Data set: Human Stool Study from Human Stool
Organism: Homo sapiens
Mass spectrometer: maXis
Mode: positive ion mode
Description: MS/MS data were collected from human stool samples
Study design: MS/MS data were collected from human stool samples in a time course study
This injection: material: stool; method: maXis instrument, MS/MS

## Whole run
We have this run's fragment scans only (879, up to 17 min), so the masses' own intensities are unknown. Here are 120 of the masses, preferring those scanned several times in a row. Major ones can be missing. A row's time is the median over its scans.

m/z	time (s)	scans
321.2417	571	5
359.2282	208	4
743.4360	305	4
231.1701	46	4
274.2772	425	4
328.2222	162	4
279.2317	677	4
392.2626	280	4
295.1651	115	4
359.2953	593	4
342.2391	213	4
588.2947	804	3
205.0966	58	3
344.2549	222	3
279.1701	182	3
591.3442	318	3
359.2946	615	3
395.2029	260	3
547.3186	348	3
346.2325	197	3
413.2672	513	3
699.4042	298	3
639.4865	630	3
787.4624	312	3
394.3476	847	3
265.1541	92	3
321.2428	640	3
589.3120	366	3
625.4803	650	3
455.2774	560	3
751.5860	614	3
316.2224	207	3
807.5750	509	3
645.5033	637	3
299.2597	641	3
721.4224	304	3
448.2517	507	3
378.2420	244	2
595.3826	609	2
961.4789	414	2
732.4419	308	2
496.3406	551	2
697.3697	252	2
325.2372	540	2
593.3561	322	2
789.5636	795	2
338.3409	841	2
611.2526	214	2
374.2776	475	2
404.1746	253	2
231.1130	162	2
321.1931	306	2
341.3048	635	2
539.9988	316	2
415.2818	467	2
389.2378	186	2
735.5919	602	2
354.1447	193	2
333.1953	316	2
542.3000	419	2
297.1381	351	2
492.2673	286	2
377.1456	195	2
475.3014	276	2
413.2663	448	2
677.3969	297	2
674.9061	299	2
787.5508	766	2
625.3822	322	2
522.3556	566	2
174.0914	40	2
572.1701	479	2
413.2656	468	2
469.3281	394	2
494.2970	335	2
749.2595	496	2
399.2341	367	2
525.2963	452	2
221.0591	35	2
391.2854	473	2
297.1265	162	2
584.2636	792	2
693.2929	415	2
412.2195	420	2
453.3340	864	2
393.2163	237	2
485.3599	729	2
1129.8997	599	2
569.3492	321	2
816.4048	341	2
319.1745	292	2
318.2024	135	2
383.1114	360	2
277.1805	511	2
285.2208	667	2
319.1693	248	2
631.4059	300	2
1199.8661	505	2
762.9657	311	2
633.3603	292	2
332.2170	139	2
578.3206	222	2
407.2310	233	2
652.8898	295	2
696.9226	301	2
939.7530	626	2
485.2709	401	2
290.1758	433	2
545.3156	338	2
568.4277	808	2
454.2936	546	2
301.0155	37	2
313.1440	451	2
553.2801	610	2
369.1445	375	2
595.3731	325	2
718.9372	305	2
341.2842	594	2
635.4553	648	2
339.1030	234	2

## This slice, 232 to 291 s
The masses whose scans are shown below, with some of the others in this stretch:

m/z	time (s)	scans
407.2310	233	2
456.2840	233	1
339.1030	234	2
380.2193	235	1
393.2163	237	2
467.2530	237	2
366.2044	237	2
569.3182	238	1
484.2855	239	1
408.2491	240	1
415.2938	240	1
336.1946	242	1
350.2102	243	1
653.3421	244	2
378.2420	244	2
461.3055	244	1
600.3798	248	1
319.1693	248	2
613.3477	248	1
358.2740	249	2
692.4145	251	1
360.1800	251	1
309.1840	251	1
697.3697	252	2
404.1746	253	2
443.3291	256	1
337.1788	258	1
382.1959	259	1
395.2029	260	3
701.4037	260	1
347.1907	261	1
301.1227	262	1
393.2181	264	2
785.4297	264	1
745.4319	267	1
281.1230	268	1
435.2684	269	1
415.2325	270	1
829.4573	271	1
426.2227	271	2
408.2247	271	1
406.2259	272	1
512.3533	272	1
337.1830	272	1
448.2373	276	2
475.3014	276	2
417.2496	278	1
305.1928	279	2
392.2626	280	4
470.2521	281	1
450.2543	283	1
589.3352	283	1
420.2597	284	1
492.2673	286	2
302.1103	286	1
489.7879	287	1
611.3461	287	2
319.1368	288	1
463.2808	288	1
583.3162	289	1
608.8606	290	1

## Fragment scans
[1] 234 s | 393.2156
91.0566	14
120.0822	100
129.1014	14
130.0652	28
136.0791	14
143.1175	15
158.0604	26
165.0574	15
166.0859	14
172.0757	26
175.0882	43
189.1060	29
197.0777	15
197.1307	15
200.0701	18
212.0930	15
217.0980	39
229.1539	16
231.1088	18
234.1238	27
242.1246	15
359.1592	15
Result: Ion formula probably C19H29N4O5+. This scan alone may not settle the call. Confidence 0.75.
Peaks: 234.1238 = C12H16N3O2+; 231.1088 = C8H15N4O4+; 229.1539 = C11H21N2O3+; 217.0980 = C12H13N2O2+; 212.0930 = C10H14NO4+; 200.0701 = C12H10NO2+; 175.0882 = C10H11N2O+; 172.0757 = C11H10NO+; 166.0859 = C9H12NO2+; 165.0574 = C12H7N+•; 158.0604 = C10H8NO+; 143.1175 = C7H15N2O+; 130.0652 = C9H8N+; 120.0822 = C8H10N+

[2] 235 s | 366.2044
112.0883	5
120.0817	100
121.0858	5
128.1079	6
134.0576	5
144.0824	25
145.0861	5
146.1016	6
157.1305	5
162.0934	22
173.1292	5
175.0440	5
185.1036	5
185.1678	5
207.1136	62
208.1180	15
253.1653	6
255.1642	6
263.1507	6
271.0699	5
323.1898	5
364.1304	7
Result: C18H28N3O5+; most likely C18H27N3O5 as [M+H]+. No structure assigned. Confidence 0.93. Likely class: Polypeptides.
Peaks: 207.1136 = C11H15N2O2+; 173.1292 = C8H17N2O2+; 128.1079 = C7H14NO+; 120.0817 = C8H10N+
Chance of each structure for C18H27N3O5 [M+H]+: Ser-Phe-Leu, CC(C)CC(NC(=O)C(Cc1ccccc1)NC(=O)C(N)CO)C(=O)O, p=23%; Ser-Phe-Ile, CCC(C)C(NC(=O)C(Cc1ccccc1)NC(=O)C(N)CO)C(=O)O, p=15%; not listed, p=62%

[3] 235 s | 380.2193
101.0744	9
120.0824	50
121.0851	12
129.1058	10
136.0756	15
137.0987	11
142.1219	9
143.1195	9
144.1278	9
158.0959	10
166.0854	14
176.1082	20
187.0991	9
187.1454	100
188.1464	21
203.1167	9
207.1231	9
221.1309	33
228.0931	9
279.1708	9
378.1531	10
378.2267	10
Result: Ion formula probably C19H30N3O5+. This scan alone may not settle the call.

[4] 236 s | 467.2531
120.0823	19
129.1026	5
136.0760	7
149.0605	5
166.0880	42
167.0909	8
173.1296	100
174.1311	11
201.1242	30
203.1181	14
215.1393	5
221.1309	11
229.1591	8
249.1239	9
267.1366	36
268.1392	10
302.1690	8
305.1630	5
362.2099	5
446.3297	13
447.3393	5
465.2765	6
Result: C22H35N4O7+; most likely C22H34N4O7 as [M+H]+. No structure assigned. Confidence 0.96.
Peaks: 362.2099 = C19H28N3O4+; 267.1366 = C13H19N2O4+; 249.1239 = C13H17N2O3+; 229.1591 = C16H21O+; 215.1393 = C10H19N2O3+; 203.1181 = C12H15N2O+; 201.1242 = C9H17N2O3+; 173.1296 = C8H17N2O2+; 166.0880 = C9H12NO2+; 149.0605 = C9H9O2+; 136.0760 = C8H10NO+; 129.1026 = C6H13N2O+

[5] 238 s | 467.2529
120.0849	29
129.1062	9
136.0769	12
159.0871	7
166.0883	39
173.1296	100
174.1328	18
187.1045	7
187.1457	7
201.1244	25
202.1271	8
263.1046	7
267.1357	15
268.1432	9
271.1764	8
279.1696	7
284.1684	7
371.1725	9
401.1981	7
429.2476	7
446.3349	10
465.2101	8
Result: C22H35N4O7+; most likely C22H34N4O7 as [M+H]+. No structure assigned. Confidence 0.90. Likely class: Polypeptides. This scan alone may not settle the call.
Peaks: 371.1725 = C19H23N4O4+; 279.1696 = C15H23N2O3+; 271.1764 = C12H23N4O3+; 267.1357 = C13H19N2O4+; 263.1046 = C13H15N2O4+; 201.1244 = C9H17N2O3+; 187.1457 = C9H19N2O2+; 173.1296 = C8H17N2O2+; 159.0871 = C5H11N4O2+; 136.0769 = C8H10NO+

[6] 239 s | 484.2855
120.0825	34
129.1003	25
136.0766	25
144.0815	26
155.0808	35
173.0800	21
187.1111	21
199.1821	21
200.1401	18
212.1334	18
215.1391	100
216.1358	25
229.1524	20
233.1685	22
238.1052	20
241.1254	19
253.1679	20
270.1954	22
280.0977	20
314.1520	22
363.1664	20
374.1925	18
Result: Small ions: 144.0815 C10H10N+, 136.0766 C8H10NO+. Possible markers: 136.0766 (tyrosine immonium).

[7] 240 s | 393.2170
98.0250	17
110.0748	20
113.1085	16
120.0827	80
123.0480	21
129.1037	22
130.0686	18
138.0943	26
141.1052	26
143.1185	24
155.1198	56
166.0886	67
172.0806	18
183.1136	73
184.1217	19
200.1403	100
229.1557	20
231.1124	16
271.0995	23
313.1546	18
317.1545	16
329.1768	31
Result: Small ions: 129.1037 C6H13N2O+, 113.1085 C6H13N2+, 98.0250 C4H4NO2+.

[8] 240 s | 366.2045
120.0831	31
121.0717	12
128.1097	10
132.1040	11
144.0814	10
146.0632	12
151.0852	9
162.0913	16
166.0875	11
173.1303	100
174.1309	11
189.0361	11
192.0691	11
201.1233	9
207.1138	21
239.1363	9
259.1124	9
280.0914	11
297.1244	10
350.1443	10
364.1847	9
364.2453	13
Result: Ion formula probably C18H28N3O5+. This scan alone may not settle the call. Some main peaks are unassigned, so the spectrum may be mixed.

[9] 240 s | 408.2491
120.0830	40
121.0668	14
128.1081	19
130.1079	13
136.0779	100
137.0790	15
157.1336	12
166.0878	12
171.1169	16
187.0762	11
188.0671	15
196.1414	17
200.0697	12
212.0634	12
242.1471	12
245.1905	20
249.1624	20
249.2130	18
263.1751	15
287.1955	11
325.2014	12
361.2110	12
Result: Ion formula probably C21H34N3O5+.

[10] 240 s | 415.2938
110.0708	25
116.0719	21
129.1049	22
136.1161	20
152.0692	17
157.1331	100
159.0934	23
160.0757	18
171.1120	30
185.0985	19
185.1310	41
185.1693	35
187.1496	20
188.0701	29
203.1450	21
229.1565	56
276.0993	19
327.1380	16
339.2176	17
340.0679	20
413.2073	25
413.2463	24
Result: Small ions: 116.0719 C5H10NO2+.

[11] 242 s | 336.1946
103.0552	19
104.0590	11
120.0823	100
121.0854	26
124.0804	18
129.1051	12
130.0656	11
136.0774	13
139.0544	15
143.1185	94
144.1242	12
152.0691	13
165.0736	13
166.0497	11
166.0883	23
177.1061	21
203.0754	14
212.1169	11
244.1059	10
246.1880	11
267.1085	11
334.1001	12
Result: Ion formula probably C17H26N3O4+. This scan alone may not settle the call. Some main peaks are unassigned, so the spectrum may be mixed.

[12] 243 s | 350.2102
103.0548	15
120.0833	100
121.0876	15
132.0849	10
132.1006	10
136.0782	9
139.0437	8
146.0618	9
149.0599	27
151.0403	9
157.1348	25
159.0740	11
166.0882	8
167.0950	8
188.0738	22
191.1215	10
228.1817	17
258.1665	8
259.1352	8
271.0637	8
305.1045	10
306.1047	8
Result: Ion formula probably C18H28N3O4+. This scan alone may not settle the call. Some main peaks are unassigned, so the spectrum may be mixed.

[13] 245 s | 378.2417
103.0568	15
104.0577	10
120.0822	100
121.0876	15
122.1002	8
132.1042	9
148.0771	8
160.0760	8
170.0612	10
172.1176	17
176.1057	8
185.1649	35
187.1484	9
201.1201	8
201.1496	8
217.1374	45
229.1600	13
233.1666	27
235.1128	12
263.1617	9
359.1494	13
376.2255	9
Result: Ion formula probably C20H32N3O4+. This scan alone may not settle the call. Confidence 0.77.
Peaks: 235.1128 = C17H15O+; 233.1666 = C14H21N2O+; 229.1600 = C16H21O+; 201.1496 = C11H21O3+; 187.1484 = C14H19+; 185.1649 = C10H21N2O+; 170.0612 = C11H8NO+; 160.0760 = C10H10NO+; 148.0771 = C9H10NO+; 120.0822 = C8H10N+
Chance of each structure for C20H31N3O4 [M+H]+: Ile-Val-Phe, CCC(C)C(N)C(=O)NC(C(=O)NC(Cc1ccccc1)C(=O)O)C(C)C, p=12%; Val-Ile-Phe, CCC(C)C(NC(=O)C(N)C(C)C)C(=O)NC(Cc1ccccc1)C(=O)O, p=11%; Val-Leu-Phe, CC(C)CC(NC(=O)C(N)C(C)C)C(=O)NC(Cc1ccccc1)C(=O)O, p=9%; not listed, p=68%

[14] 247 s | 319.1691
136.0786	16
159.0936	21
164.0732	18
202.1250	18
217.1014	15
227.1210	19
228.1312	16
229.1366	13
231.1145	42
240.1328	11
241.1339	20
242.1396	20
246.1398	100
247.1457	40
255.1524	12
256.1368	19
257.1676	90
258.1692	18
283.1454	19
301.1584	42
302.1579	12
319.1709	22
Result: Losses from the precursor: H2O to 301.1584, CH2O2 + H2O to 255.1524.

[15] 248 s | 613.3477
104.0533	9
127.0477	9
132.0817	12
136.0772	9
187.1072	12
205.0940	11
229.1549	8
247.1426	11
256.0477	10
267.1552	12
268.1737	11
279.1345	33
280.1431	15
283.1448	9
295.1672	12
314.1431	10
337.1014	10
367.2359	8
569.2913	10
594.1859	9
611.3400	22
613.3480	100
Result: Small ions: 136.0772 C8H10NO+, 132.0817 C9H10N+. Possible markers: 136.0772 (tyrosine immonium).

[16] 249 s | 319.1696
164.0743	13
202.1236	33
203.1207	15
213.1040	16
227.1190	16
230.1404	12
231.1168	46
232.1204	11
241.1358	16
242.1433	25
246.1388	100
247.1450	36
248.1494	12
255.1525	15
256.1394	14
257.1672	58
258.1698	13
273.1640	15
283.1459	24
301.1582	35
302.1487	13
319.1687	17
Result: Losses from the precursor: H2O to 301.1582, CH2O2 to 273.1640.

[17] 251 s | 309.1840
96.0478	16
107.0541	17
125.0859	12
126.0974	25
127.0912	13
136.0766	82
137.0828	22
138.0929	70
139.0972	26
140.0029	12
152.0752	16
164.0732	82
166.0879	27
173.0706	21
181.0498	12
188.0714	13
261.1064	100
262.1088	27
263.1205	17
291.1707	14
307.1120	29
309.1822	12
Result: Small ions: 166.0879 C9H12NO2+, 136.0766 C8H10NO+. Possible markers: 136.0766 (tyrosine immonium).

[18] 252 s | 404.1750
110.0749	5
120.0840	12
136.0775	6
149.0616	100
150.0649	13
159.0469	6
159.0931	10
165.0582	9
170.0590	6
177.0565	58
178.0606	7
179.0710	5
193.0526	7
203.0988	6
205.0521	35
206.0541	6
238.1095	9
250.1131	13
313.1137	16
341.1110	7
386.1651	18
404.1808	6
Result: Losses from the precursor: H2O to 386.1651, C3H9NO2 to 313.1137.

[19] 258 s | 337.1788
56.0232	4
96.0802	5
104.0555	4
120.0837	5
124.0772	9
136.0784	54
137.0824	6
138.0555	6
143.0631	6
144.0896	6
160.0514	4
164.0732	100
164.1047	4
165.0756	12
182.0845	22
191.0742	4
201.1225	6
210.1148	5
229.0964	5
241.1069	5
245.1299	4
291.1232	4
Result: Candidate ion formulas, none certain: C14H29N2O5S+ 0.11. Small ions: 124.0772 C7H10NO+.

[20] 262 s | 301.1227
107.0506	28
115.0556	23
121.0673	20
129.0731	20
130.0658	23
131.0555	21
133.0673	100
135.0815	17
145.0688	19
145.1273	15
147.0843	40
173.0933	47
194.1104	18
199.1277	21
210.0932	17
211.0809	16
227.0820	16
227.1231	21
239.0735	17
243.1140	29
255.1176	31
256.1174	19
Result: Losses from the precursor: CH2O2 to 255.1176, C2H2O3 to 227.1231. Small ions: 135.0815 C9H11O+, 130.0658 C9H8N+, 115.0556 C9H7+, 107.0506 C7H7O+. Possible markers: 130.0658 (indole methylene).

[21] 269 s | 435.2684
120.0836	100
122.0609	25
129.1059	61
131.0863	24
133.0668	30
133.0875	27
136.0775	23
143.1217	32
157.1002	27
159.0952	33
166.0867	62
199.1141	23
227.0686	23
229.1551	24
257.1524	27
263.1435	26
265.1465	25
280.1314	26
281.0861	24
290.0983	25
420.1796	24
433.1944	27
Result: Small ions: 131.0863 C10H11+, 122.0609 C7H8NO+.

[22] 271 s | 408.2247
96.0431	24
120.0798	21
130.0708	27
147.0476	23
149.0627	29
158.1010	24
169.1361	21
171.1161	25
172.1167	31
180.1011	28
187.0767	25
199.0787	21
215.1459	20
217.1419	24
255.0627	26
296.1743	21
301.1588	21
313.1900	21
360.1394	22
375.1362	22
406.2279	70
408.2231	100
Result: Unknown.

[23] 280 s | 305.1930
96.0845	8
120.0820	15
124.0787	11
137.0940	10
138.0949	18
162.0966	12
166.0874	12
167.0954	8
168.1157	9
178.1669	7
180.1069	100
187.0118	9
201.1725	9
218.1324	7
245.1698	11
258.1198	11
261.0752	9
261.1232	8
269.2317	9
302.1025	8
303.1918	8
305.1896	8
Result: Unassigned.

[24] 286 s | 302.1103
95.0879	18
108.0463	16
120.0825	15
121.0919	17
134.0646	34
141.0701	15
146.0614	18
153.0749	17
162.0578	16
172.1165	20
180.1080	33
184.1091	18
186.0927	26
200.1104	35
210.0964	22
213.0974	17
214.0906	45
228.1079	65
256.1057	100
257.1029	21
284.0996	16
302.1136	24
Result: Losses from the precursor: H2O to 284.0996, CH2O2 to 256.1057.

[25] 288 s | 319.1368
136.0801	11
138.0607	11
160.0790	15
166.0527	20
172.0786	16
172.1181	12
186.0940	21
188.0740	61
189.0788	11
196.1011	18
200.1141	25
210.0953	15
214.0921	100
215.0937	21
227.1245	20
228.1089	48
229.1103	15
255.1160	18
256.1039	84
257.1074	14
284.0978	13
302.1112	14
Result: Losses from the precursor: NH3 to 302.1112.

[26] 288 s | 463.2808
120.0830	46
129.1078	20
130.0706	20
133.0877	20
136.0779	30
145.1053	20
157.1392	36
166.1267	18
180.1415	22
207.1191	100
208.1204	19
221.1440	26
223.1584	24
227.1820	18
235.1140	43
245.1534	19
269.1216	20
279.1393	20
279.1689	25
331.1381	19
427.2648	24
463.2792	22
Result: No confident match or formula.

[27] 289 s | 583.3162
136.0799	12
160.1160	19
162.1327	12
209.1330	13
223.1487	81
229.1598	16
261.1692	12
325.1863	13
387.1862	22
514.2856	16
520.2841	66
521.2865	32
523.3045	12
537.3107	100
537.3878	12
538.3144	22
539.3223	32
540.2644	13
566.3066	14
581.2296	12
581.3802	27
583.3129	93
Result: Losses from the precursor: CH2O2 to 537.3107.

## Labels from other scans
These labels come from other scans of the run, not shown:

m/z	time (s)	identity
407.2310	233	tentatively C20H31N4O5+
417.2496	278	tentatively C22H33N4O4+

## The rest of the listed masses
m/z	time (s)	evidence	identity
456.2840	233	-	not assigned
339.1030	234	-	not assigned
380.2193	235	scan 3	tentatively C19H30N3O5+
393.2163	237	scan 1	tentatively C19H29N4O5+
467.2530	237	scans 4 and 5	probably C22H34N4O7 [M+H]+
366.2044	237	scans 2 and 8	probably C18H27N3O5 [M+H]+
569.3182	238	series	likely a PEG-type polymer or detergent, in a series 44.026 Da apart in neutral mass
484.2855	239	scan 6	not assigned
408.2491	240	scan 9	tentatively C21H34N3O5+
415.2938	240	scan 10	not assigned
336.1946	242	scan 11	tentatively C17H26N3O4+ (the spectrum may be mixed)
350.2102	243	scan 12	tentatively C18H28N3O4+ (the spectrum may be mixed)
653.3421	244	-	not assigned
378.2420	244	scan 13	tentatively C20H32N3O4+
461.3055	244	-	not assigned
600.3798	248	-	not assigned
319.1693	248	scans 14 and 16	not assigned
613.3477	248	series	likely a PEG-type polymer or detergent, in a series 44.026 Da apart in neutral mass
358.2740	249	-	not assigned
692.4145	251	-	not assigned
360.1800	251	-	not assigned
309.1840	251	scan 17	not assigned
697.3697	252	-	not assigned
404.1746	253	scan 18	not assigned
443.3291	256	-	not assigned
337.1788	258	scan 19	not assigned
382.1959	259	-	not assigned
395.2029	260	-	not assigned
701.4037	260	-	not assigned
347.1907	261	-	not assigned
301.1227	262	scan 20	not assigned
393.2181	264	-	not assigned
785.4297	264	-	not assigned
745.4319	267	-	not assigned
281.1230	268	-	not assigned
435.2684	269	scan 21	not assigned
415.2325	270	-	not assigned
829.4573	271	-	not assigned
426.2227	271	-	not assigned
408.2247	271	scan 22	not assigned
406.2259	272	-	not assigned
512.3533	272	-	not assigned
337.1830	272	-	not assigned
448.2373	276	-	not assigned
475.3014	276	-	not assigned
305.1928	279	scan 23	not assigned
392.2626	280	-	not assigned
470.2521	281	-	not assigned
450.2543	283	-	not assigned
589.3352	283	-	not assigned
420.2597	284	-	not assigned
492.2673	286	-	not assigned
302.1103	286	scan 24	not assigned
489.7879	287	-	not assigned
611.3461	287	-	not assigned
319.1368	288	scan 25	not assigned
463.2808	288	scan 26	not assigned
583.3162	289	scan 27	not assigned
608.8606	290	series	likely a PEG-type polymer or detergent, in a series 44.026 Da apart in neutral mass